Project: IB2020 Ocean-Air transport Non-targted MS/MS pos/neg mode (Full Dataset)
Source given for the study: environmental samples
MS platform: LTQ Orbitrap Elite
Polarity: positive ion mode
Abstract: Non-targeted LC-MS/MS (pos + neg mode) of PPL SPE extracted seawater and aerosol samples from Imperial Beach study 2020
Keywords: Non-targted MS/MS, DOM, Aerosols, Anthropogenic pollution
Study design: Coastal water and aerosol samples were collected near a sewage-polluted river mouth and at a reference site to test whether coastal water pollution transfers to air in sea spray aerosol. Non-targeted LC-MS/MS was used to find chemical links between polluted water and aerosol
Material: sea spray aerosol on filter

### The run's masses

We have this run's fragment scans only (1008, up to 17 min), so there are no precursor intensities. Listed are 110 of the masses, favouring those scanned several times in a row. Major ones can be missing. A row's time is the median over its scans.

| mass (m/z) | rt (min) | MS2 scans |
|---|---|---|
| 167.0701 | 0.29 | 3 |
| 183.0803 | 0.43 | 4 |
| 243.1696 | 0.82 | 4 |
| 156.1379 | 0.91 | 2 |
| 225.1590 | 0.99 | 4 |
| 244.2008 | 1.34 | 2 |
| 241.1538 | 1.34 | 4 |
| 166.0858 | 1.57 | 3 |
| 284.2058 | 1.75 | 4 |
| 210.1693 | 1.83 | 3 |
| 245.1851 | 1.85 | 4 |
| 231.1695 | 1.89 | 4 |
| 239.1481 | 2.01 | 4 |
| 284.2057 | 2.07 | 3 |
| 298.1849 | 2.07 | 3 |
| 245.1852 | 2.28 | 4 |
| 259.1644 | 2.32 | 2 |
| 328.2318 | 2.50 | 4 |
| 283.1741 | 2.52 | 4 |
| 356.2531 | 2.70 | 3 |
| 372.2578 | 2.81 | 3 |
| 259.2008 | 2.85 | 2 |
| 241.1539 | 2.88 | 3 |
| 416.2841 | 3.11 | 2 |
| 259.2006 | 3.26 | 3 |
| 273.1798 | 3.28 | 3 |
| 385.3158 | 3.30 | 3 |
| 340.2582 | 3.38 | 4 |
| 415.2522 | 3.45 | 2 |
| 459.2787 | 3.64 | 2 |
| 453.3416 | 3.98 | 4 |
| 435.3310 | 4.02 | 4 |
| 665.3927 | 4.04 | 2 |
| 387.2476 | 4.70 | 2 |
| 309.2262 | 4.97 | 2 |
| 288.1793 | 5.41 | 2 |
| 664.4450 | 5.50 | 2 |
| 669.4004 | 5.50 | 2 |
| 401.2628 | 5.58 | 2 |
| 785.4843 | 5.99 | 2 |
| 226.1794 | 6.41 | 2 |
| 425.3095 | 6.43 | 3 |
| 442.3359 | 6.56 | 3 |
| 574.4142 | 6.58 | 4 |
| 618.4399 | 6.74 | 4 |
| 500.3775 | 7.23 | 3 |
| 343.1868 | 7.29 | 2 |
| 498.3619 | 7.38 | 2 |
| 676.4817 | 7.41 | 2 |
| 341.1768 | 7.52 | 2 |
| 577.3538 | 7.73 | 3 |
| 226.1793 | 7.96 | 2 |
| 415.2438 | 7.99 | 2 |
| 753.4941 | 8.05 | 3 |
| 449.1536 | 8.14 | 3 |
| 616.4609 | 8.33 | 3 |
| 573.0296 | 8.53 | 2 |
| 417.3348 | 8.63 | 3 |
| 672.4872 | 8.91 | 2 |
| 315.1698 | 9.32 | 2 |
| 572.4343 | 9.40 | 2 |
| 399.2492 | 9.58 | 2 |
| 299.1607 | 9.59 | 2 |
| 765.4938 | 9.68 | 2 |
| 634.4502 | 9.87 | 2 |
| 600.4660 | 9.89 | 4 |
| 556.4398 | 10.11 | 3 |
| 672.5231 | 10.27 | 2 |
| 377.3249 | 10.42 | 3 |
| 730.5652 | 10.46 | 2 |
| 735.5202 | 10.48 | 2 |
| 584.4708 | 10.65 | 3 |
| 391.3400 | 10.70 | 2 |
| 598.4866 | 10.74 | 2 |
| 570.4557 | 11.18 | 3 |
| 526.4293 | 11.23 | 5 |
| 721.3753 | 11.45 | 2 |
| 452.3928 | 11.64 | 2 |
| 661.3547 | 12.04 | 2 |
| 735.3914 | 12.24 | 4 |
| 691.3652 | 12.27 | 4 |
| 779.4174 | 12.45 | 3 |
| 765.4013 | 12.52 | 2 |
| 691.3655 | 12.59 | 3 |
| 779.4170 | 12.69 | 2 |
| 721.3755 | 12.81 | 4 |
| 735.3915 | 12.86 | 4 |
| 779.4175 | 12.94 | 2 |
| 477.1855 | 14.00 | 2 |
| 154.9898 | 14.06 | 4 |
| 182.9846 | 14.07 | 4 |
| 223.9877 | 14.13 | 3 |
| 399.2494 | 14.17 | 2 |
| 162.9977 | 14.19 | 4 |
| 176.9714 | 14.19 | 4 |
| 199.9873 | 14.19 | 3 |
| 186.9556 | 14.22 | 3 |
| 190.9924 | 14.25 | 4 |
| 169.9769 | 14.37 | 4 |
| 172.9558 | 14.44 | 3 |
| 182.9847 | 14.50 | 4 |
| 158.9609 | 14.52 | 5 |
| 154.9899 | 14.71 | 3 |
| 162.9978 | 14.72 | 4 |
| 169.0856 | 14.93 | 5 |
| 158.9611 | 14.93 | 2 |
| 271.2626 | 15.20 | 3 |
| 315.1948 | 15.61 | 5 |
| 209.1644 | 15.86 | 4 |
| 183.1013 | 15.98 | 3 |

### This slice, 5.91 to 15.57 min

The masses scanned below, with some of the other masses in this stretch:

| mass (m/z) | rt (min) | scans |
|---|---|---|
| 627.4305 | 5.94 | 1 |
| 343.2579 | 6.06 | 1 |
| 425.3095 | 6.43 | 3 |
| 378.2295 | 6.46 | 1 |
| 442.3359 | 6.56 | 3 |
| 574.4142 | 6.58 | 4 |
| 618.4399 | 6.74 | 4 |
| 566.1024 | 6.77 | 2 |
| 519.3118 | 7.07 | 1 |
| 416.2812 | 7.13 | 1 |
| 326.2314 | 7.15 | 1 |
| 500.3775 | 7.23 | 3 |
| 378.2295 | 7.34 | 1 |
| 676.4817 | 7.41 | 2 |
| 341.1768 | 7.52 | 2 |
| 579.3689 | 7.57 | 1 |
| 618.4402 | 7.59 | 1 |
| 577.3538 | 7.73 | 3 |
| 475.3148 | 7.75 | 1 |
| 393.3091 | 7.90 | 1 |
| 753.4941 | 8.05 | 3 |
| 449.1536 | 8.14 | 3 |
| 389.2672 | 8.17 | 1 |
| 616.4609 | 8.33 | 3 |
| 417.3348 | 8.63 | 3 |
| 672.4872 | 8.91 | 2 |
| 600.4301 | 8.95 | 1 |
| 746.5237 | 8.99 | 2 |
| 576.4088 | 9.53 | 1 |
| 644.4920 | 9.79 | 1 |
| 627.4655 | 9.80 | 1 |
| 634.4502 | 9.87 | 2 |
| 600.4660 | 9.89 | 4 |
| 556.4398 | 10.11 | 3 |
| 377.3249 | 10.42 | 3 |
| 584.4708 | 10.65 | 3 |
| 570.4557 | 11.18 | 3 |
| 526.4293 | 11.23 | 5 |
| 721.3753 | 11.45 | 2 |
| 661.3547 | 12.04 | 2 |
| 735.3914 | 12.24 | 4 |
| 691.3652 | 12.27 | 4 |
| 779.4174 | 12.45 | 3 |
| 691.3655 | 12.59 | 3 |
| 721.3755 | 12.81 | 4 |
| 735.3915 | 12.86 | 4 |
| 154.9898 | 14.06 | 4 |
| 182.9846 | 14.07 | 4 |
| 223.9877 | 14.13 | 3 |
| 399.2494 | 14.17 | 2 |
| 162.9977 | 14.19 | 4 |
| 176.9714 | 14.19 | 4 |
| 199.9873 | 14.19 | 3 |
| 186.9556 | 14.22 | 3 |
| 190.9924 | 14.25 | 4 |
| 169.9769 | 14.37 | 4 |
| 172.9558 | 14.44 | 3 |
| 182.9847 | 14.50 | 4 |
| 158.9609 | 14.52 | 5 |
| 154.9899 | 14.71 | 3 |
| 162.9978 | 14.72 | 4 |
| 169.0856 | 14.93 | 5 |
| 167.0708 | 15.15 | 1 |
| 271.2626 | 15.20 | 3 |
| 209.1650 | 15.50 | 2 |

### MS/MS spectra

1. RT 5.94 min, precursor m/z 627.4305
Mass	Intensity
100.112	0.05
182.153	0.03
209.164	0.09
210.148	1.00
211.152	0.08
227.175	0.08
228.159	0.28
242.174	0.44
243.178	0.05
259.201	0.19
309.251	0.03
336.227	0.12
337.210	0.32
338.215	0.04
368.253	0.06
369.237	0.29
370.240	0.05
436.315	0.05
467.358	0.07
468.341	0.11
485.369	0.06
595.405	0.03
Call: Likely formula C32H58N4O8 ([M+H]+, ion C32H59N4O8+). (p = 0.96). Likely class: Fatty Acyls.
Assigned peaks:
- 100.112 C6H14N+
- 209.164 C12H21N2O+
- 210.148 C12H20NO2+
- 227.175 C12H23N2O2+
- 228.159 C12H22NO3+
- 242.174 C13H24NO3+
- 259.201 C13H27N2O3+
- 336.227 C18H30N3O3+
- 337.210 C18H29N2O4+
- 368.253 C19H34N3O4+
- 369.237 C19H33N2O5+
- 436.315 C24H42N3O4+ loss of C8H17NO4
- 467.358 C25H47N4O4+ loss of C7H12O4
- 468.341 C25H46N3O5+ loss of C7H13NO3

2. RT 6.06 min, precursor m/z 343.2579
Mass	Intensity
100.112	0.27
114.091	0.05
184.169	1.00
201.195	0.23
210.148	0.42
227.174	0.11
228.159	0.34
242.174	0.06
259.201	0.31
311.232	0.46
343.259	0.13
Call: Likely formula C18H34N2O4 ([M+H]+, ion C18H35N2O4+). (p = 0.99). Likely class: Fatty Acyls.
Assigned peaks:
- 100.112 C6H14N+
- 114.091 C6H12NO+
- 184.169 C11H22NO+ loss of C7H13NO3
- 201.195 C11H25N2O+ loss of C7H10O3
- 210.148 C12H20NO2+ loss of C6H15NO2
- 227.174 C12H23N2O2+ loss of C6H12O2
- 228.159 C12H22NO3+ loss of C6H13NO
- 242.174 C13H24NO3+ loss of C5H11NO
- 259.201 C13H27N2O3+ loss of C5H8O
- 311.232 C17H31N2O3+ loss of CH4O
- 343.259 precursor

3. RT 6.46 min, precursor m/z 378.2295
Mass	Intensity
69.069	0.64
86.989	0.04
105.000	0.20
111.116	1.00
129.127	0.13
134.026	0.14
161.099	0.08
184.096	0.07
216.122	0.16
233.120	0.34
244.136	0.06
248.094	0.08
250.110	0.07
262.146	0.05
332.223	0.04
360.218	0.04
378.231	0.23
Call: Likely formula C18H35NO5S ([M+H]+, ion C18H36NO5S+). (p = 0.95). Likely class: Carboxylic acids and derivatives.
Assigned peaks:
- 69.069 C5H9+
- 105.000 C3H5O2S+
- 111.116 C8H15+
- 129.127 C8H17O+
- 134.026 C4H8NO2S+
- 161.099 C8H17OS+
- 184.096 C9H14NO3+
- 216.122 C10H18NO4+ loss of C8H18OS
- 233.120 C11H21O3S+ loss of C7H15NO2
- 244.136 C12H22NO2S+ loss of C6H14O3
- 248.094 C10H18NO4S+ loss of C8H18O
- 250.110 C10H20NO4S+ loss of C8H16O
- 262.146 C12H24NO3S+ loss of C6H12O2
- 378.231 precursor

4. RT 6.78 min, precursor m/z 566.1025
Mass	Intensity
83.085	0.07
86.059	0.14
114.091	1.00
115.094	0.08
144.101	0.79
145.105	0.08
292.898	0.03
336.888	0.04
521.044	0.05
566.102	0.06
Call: Low-mass fragments fit 144.101 C7H14NO2+, 114.091 C6H12NO+, 86.059 C4H8NO+, 83.085 C6H11+.

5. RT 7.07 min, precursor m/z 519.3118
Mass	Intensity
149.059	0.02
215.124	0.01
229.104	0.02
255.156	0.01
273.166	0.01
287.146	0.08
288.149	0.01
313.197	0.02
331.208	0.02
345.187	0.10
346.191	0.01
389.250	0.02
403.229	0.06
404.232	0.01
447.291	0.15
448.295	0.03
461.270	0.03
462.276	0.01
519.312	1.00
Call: Likely formula C24H48O10 ([M+Na]+, ion C24H48NaO10+). (p = 0.95).
Chance of each structure for C24H48O10 [M+Na]+:
- CC(O)COC(C)COC(C)COC(C)COC(C)COC(C)COC(C)COCCC(=O)O: 0.16
- CC(O)COC(C)COC(C)COC(C)COC(C)COC(C)COC(C)COC(C)C(=O)O (in silico): 0.06
- CC(CO)OCC(C)OCC(C)OCC(C)OCC(C)OCC(C)OCC(C)OCCC(=O)O (in silico): 0.03
- other: 0.75
Assigned peaks:
- 149.059 C9H9O2+
- 229.104 C9H18NaO5+
- 255.156 C12H24NaO4+
- 273.166 C12H26NaO5+
- 287.146 C12H24NaO6+
- 313.197 C15H30NaO5+
- 331.208 C15H32NaO6+ loss of C9H16O4
- 345.187 C15H30NaO7+ loss of C9H18O3
- 389.250 C18H38NaO7+ loss of C6H10O3
- 403.229 C18H36NaO8+ loss of C6H12O2
- 447.291 C21H44NaO8+ loss of C3H4O2
- 461.270 C21H42NaO9+ loss of C3H6O
- 519.312 precursor

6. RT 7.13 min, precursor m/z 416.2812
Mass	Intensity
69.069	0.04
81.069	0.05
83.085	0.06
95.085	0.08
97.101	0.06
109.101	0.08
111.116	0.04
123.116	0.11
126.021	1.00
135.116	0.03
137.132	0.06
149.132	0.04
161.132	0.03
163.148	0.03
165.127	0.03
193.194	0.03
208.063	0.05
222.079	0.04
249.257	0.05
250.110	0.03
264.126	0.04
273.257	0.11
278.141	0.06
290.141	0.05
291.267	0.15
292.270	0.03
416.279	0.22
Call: [M+H]+ of C22H41NO4S. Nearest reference: FA 20:2 amide of taurine; the fit is partial. The chain is known only by its carbons and double bonds. (N-acyl amide).
Assigned peaks:
- 81.069 C6H9+
- 83.085 C6H11+
- 95.085 C7H11+
- 97.101 C7H13+
- 109.101 C8H13+
- 123.116 C9H15+
- 126.021 C2H8NO3S+
- 135.116 C10H15+
- 137.132 C10H17+
- 149.132 C11H17+
- 163.148 C12H19+
- 273.257 C20H33+
- 291.267 C20H35O+ loss of C2H7NO3S
- 416.279 precursor

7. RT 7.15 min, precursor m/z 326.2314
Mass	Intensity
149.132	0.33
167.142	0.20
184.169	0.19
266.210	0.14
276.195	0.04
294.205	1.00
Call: The ion is C18H32NO4+. (p = 1.00).
Assigned peaks:
- 149.132 C11H17+ loss of C7H15NO4
- 167.142 C11H19O+ loss of C7H13NO3
- 184.169 C11H22NO+ loss of C7H10O3
- 266.210 C16H28NO2+ loss of C2H4O2
- 294.205 C17H28NO3+ loss of CH4O

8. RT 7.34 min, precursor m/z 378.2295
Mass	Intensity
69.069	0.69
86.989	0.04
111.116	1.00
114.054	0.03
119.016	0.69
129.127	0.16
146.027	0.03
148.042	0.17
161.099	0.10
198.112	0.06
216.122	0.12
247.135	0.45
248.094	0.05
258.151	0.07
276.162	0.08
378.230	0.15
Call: Best ion formula, uncertain: C18H36NO5S+. (p = 0.53).
Assigned peaks:
- 69.069 C5H9+
- 86.989 C3H3OS+
- 111.116 C8H15+
- 119.016 C4H7O2S+
- 129.127 C8H17O+
- 148.042 C5H10NO2S+
- 161.099 C8H17OS+
- 198.112 C10H16NO3+
- 216.122 C10H18NO4+ loss of C8H18OS
- 247.135 C12H23O3S+ loss of C6H13NO2
- 248.094 C10H18NO4S+ loss of C8H18O
- 258.151 C13H24NO2S+ loss of C5H12O3
- 276.162 C13H26NO3S+ loss of C5H10O2
- 378.230 precursor

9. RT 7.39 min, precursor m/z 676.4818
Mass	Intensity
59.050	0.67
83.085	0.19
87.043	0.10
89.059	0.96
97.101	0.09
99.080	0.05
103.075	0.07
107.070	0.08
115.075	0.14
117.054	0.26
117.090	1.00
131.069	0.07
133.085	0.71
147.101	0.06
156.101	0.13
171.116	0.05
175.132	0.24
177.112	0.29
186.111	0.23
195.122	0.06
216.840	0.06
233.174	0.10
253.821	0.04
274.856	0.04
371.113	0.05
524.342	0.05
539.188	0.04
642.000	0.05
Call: The ion is C32H70NO13+. (p = 0.96). Likely class: Organooxygen compounds.
Assigned peaks:
- 59.050 C3H7O+
- 83.085 C6H11+
- 87.043 C4H7O2+
- 89.059 C4H9O2+
- 97.101 C7H13+
- 99.080 C6H11O+
- 103.075 C5H11O2+
- 107.070 C4H11O3+
- 115.075 C6H11O2+
- 117.054 C5H9O3+
- 117.090 C6H13O2+
- 131.069 C6H11O3+
- 133.085 C6H13O3+
- 147.101 C7H15O3+
- 156.101 C8H14NO2+
- 171.116 C13H15+
- 175.132 C9H19O3+
- 177.112 C8H17O4+
- 186.111 C9H16NO3+
- 195.122 C8H19O5+
- 233.174 C12H25O4+

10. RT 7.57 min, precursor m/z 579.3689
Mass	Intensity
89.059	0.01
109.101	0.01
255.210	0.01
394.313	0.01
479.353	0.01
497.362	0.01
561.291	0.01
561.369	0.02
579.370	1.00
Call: The ion is C27H56NaO11+. Another ion of the same compound would help confirm this.

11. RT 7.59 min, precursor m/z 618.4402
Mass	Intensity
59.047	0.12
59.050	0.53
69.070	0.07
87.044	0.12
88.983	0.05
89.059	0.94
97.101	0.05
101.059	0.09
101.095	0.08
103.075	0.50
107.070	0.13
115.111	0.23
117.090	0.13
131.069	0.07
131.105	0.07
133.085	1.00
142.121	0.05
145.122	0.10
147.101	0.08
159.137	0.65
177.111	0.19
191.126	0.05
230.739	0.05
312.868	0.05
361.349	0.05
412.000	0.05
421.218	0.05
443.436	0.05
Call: Likely formula C29H60O12 ([M+NH4]+, ion C29H64NO12+). (p = 0.92). Likely class: Organooxygen compounds.
Assigned peaks:
- 59.050 C3H7O+
- 69.070 C5H9+
- 87.044 C4H7O2+
- 89.059 C4H9O2+
- 97.101 C7H13+
- 101.059 C5H9O2+
- 101.095 C6H13O+
- 103.075 C5H11O2+
- 107.070 C4H11O3+
- 115.111 C7H15O+
- 117.090 C6H13O2+
- 131.069 C6H11O3+
- 131.105 C7H15O2+
- 133.085 C6H13O3+
- 145.122 C8H17O2+
- 147.101 C7H15O3+
- 159.137 C9H19O2+
- 177.111 C8H17O4+
- 191.126 C9H19O4+

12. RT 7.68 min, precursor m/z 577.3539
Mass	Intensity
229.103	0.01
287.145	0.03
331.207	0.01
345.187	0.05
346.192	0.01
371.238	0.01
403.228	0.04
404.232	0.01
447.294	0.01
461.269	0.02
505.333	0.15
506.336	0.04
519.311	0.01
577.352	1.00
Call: Likely formula C27H54O11 ([M+Na]+, ion C27H54NaO11+). (p = 0.97).
Chance of each structure for C27H54O11 [M+Na]+:
- CC(O)COC(C)COC(C)COC(C)COC(C)COC(C)COC(C)COC(C)COCCC(=O)O: 0.25
- CC(CO)OCC(C)OCC(C)OCC(C)OCC(C)OCC(C)OCC(C)OCC(C)OCCC(=O)O (in silico): 0.05
- other: 0.70
Assigned peaks:
- 229.103 C9H18NaO5+
- 287.145 C12H24NaO6+
- 331.207 C15H32NaO6+
- 345.187 C15H30NaO7+
- 371.238 C18H36NaO6+
- 403.228 C18H36NaO8+ loss of C9H18O3
- 447.294 C23H43O8+
- 461.269 C21H42NaO9+ loss of C6H12O2
- 505.333 C24H50NaO9+ loss of C3H4O2
- 519.311 C24H48NaO10+ loss of C3H6O
- 577.352 precursor

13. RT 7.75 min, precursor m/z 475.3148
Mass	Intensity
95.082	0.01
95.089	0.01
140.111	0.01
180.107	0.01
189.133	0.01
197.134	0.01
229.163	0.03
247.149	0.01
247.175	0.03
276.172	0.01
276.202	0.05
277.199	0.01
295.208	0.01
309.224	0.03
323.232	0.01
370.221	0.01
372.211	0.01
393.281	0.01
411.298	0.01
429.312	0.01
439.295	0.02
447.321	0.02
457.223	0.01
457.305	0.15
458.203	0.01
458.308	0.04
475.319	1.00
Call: Losses from the precursor: H2O to 457.305, CO to 447.321.

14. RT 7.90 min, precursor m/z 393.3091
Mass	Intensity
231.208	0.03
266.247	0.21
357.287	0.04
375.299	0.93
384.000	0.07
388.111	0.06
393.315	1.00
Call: Losses from the precursor: H2O to 375.299. Formula candidates: C23H41N2O3+, score 0.91. If right, neutral C23H40N2O3, [M+H]+. Under C23H41N2O3+: assigned ions: 375.299 C23H39N2O2+, 266.247 C17H32NO+.

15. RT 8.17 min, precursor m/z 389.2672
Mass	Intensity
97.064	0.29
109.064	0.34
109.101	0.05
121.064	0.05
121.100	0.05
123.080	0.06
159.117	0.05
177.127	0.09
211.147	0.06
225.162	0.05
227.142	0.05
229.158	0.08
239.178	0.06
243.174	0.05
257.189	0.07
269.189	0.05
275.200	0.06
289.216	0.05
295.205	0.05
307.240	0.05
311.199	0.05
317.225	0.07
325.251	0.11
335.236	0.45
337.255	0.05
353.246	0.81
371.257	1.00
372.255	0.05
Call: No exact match. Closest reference: Deoxycholic acid, CC(CCC(=O)O)C1CCC2C3CCC4CC(O)CCC4(C)C3CC(O)C12C ([M+H-H2O]+ 375.2894), shifted by +13.9793 (+O -H2). That gives C24H37O4+. The link is tentative.
Assigned peaks:
- 97.064 C6H9O+
- 109.064 C7H9O+
- 109.101 C8H13+
- 121.064 C8H9O+
- 121.100 C9H13+
- 123.080 C8H11O+
- 159.117 C12H15+
- 177.127 C12H17O+
- 211.147 C16H19+ loss of C8H18O4
- 229.158 C16H21O+ loss of C8H16O3
- 243.174 C17H23O+ loss of C7H14O3
- 257.189 C18H25O+ loss of C6H12O3
- 275.200 C18H27O2+ loss of C6H10O2
- 325.251 C23H33O+ loss of CH2O2 + H2O
- 335.236 C24H31O+ loss of 3 H2O
- 353.246 C24H33O2+ loss of 2 H2O
- 371.257 C24H35O3+ loss of H2O

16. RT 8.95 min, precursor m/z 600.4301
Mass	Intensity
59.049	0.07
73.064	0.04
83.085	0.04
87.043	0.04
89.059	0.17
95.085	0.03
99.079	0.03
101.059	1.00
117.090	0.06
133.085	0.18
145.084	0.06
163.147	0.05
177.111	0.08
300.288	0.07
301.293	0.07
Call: Likely formula C29H58O11 ([M+NH4]+, ion C29H62NO11+). (p = 0.93).
Chance of each structure for C29H58O11 [M+NH4]+:
- COC(=O)CCCCCCCCCCCOCCOCCOCCOCCOCCOCCOCCOCCO (in silico): 0.13
- other: 0.87
Assigned peaks:
- 59.049 C3H7O+
- 87.043 C4H7O2+
- 89.059 C4H9O2+
- 101.059 C5H9O2+
- 117.090 C6H13O2+
- 133.085 C6H13O3+
- 145.084 C7H13O3+
- 163.147 C12H19+
- 177.111 C8H17O4+
- 300.288 C18H38NO2+

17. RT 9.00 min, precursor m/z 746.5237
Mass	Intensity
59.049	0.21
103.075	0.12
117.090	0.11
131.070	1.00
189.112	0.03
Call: Likely formula C36H72O14 ([M+NH4]+, ion C36H76NO14+). (p = 0.94). Likely class: Organooxygen compounds.
Chance of each structure for C36H72O14 [M+NH4]+:
- CC(O)COC(C)COC(C)COC(C)COC(C)COC(C)COC(C)COC(C)COC(C)COC(C)COC(C)COCCC(=O)O: 0.16
- other: 0.84
Assigned peaks:
- 59.049 C3H7O+
- 103.075 C5H11O2+
- 117.090 C6H13O2+
- 131.070 C6H11O3+

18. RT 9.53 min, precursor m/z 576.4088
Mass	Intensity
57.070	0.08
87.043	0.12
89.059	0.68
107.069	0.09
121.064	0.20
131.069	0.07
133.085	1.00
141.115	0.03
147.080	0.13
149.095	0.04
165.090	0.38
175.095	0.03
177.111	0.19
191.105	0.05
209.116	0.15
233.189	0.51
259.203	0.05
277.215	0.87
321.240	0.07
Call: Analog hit: Nonoxynol-9 | CCCCCCCCCc1ccc(OCCOCCOCCOCCOCCOCCOCCOCCOCCO)cc1 | [M+NH4]+ | delta -58.0419 | -C3H6O. That gives C30H54O9 ([M+NH4]+). The formula is firmer than the structure.
Assigned peaks:
- 57.070 C4H9+
- 87.043 C4H7O2+
- 89.059 C4H9O2+
- 107.069 C4H11O3+
- 121.064 C8H9O+
- 131.069 C6H11O3+
- 133.085 C6H13O3+
- 147.080 C10H11O+
- 149.095 C10H13O+
- 165.090 C10H13O2+
- 175.095 C8H15O4+
- 177.111 C8H17O4+
- 191.105 C12H15O2+
- 209.116 C12H17O3+
- 233.189 C16H25O+
- 277.215 C18H29O2+

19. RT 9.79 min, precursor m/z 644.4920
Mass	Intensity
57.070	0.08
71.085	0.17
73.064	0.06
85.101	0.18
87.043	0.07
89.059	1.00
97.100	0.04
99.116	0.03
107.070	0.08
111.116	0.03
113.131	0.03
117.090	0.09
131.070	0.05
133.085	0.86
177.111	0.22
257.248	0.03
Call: [M+NH4]+ of C32H66O11; a weak lead is CCCCCCCCCCCCOCCOCCOCCOCCOCCOCCOCCOCCOCCOCCO or something close to it. (p = 0.53). Likely class: Organooxygen compounds.
Assigned peaks:
- 57.070 C4H9+
- 71.085 C5H11+
- 73.064 C4H9O+
- 85.101 C6H13+
- 87.043 C4H7O2+
- 89.059 C4H9O2+
- 97.100 C7H13+
- 107.070 C4H11O3+
- 117.090 C6H13O2+
- 131.070 C6H11O3+
- 133.085 C6H13O3+
- 177.111 C8H17O4+

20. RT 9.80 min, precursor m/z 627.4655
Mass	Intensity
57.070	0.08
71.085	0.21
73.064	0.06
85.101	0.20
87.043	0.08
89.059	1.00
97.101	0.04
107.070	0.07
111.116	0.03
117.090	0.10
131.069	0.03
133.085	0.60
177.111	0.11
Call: Appears at about the same time as scan 19, and together they fit one molecule, C32H66O11, as [M+NH4]+ there and [M+H]+ here. That would make the ion C32H67O11+.
Assigned peaks:
- 57.070 C4H9+
- 71.085 C5H11+
- 73.064 C4H9O+
- 85.101 C6H13+
- 87.043 C4H7O2+
- 89.059 C4H9O2+
- 107.070 C4H11O3+
- 117.090 C6H13O2+
- 133.085 C6H13O3+
- 177.111 C8H17O4+

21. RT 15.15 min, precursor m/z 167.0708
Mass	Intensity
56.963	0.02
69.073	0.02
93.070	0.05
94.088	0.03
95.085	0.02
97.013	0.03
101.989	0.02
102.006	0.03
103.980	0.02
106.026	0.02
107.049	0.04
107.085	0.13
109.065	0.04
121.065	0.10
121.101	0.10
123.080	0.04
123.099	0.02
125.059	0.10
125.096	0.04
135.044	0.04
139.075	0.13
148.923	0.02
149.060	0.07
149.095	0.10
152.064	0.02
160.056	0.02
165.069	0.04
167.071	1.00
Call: Losses from the precursor: H2O to 149.060, C2H2O to 125.059, CH2O2 to 121.065, C2H2O3 to 93.070. Low-mass fragments fit 139.075 C8H11O2+, 125.059 C7H9O2+, 121.065 C8H9O+, 109.065 C7H9O+, 107.085 C8H11+, 107.049 C7H7O+, 95.085 C7H11+, 93.070 C7H9+.

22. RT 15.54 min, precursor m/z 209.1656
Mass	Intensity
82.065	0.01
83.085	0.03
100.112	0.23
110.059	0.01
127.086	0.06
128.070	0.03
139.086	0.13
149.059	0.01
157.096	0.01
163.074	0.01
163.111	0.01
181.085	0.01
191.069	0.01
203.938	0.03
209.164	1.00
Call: Low-mass fragments fit 139.086 C7H11N2O+, 127.086 C6H11N2O+, 110.059 C6H8NO+, 100.112 C6H14N+, 83.085 C6H11+.

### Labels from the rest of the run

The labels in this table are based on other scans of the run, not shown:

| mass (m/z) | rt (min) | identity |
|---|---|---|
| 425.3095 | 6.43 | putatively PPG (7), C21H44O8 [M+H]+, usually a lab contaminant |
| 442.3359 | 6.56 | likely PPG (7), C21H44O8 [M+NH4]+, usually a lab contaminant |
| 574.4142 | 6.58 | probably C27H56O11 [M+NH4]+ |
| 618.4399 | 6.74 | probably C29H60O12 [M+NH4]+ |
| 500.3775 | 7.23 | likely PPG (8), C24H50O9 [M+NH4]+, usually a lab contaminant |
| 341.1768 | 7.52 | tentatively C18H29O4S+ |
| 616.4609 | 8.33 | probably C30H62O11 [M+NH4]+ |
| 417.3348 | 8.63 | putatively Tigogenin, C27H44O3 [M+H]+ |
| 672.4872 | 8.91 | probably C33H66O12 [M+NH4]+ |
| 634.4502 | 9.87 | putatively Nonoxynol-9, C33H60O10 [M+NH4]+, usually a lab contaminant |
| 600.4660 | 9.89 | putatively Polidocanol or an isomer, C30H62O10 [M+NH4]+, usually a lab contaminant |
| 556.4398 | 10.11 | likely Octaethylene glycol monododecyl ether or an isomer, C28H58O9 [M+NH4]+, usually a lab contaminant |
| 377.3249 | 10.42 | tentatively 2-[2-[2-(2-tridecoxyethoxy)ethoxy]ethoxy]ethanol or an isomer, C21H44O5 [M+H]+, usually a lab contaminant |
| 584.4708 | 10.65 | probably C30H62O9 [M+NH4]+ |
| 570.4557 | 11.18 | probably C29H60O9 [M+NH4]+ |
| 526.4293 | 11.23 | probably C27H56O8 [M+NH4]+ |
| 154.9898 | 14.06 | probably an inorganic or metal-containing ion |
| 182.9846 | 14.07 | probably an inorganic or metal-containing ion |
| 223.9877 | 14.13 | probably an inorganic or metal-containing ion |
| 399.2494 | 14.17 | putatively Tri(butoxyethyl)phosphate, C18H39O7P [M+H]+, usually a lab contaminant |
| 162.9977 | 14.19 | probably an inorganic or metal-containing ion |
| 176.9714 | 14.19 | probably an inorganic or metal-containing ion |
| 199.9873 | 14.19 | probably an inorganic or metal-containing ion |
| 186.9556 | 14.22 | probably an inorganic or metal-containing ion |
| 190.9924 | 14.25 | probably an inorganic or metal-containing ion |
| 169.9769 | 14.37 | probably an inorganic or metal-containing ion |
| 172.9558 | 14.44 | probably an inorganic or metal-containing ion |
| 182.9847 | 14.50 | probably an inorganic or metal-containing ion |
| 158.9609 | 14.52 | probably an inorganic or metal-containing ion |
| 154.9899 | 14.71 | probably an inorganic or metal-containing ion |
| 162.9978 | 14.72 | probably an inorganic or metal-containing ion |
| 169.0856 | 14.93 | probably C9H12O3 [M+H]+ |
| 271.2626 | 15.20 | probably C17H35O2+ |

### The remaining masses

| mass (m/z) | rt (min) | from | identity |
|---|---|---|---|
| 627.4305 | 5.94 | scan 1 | probably C32H58N4O8 [M+H]+ |
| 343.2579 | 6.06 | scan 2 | probably C18H34N2O4 [M+H]+ |
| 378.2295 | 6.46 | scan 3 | probably C18H35NO5S [M+H]+ |
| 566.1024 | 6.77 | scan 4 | not assigned |
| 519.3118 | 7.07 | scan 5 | probably C24H48O10 [M+Na]+ |
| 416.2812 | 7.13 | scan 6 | tentatively FA 20:2 amide of taurine or an isomer, C22H41NO4S [M+H]+ |
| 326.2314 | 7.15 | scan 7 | C18H32NO4+ |
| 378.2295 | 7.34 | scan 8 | tentatively C18H36NO5S+ |
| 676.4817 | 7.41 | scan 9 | C32H70NO13+, in a PEG-type series, so probably a contaminant |
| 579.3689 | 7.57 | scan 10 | probably C27H56NaO11+ |
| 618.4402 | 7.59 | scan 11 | probably C29H60O12 [M+NH4]+ |
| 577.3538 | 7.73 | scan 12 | probably C27H54O11 [M+Na]+ |
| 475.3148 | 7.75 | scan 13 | not assigned |
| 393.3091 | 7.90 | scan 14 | not assigned |
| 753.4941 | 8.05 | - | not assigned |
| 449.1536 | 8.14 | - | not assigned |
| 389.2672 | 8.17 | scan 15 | C24H37O4+ |
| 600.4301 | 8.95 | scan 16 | probably C29H58O11 [M+NH4]+ |
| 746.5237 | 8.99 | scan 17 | probably C36H72O14 [M+NH4]+ |
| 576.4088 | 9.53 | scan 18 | probably C30H54O9 [M+NH4]+ |
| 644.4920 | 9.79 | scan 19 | tentatively CCCCCCCCCCCCOCCOCCOCCOCCOCCOCCOCCOCCOCCOCCO or an isomer, C32H66O11 [M+NH4]+, usually a lab contaminant |
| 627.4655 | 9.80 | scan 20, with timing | probably [M+H]+ of the molecule that gives 644.4920 (tentatively CCCCCCCCCCCCOCCOCCOCCOCCOCCOCCOCCOCCOCCOCCO or an isomer), usually a lab contaminant |
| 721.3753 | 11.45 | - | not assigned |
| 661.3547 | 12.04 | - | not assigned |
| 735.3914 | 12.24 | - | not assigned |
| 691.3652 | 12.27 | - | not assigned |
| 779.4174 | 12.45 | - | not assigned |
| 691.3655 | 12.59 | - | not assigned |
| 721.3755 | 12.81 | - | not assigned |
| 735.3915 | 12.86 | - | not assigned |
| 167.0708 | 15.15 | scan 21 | not assigned |
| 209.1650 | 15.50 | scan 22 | not assigned |

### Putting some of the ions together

- At 9.79 min, 2 masses probably come from one molecule, tentatively CCCCCCCCCCCCOCCOCCOCCOCCOCCOCCOCCOCCOCCOCCO or an isomer (C32H66O11), usually a lab contaminant: 644.4920 [M+NH4]+ and 627.4655 [M+H]+.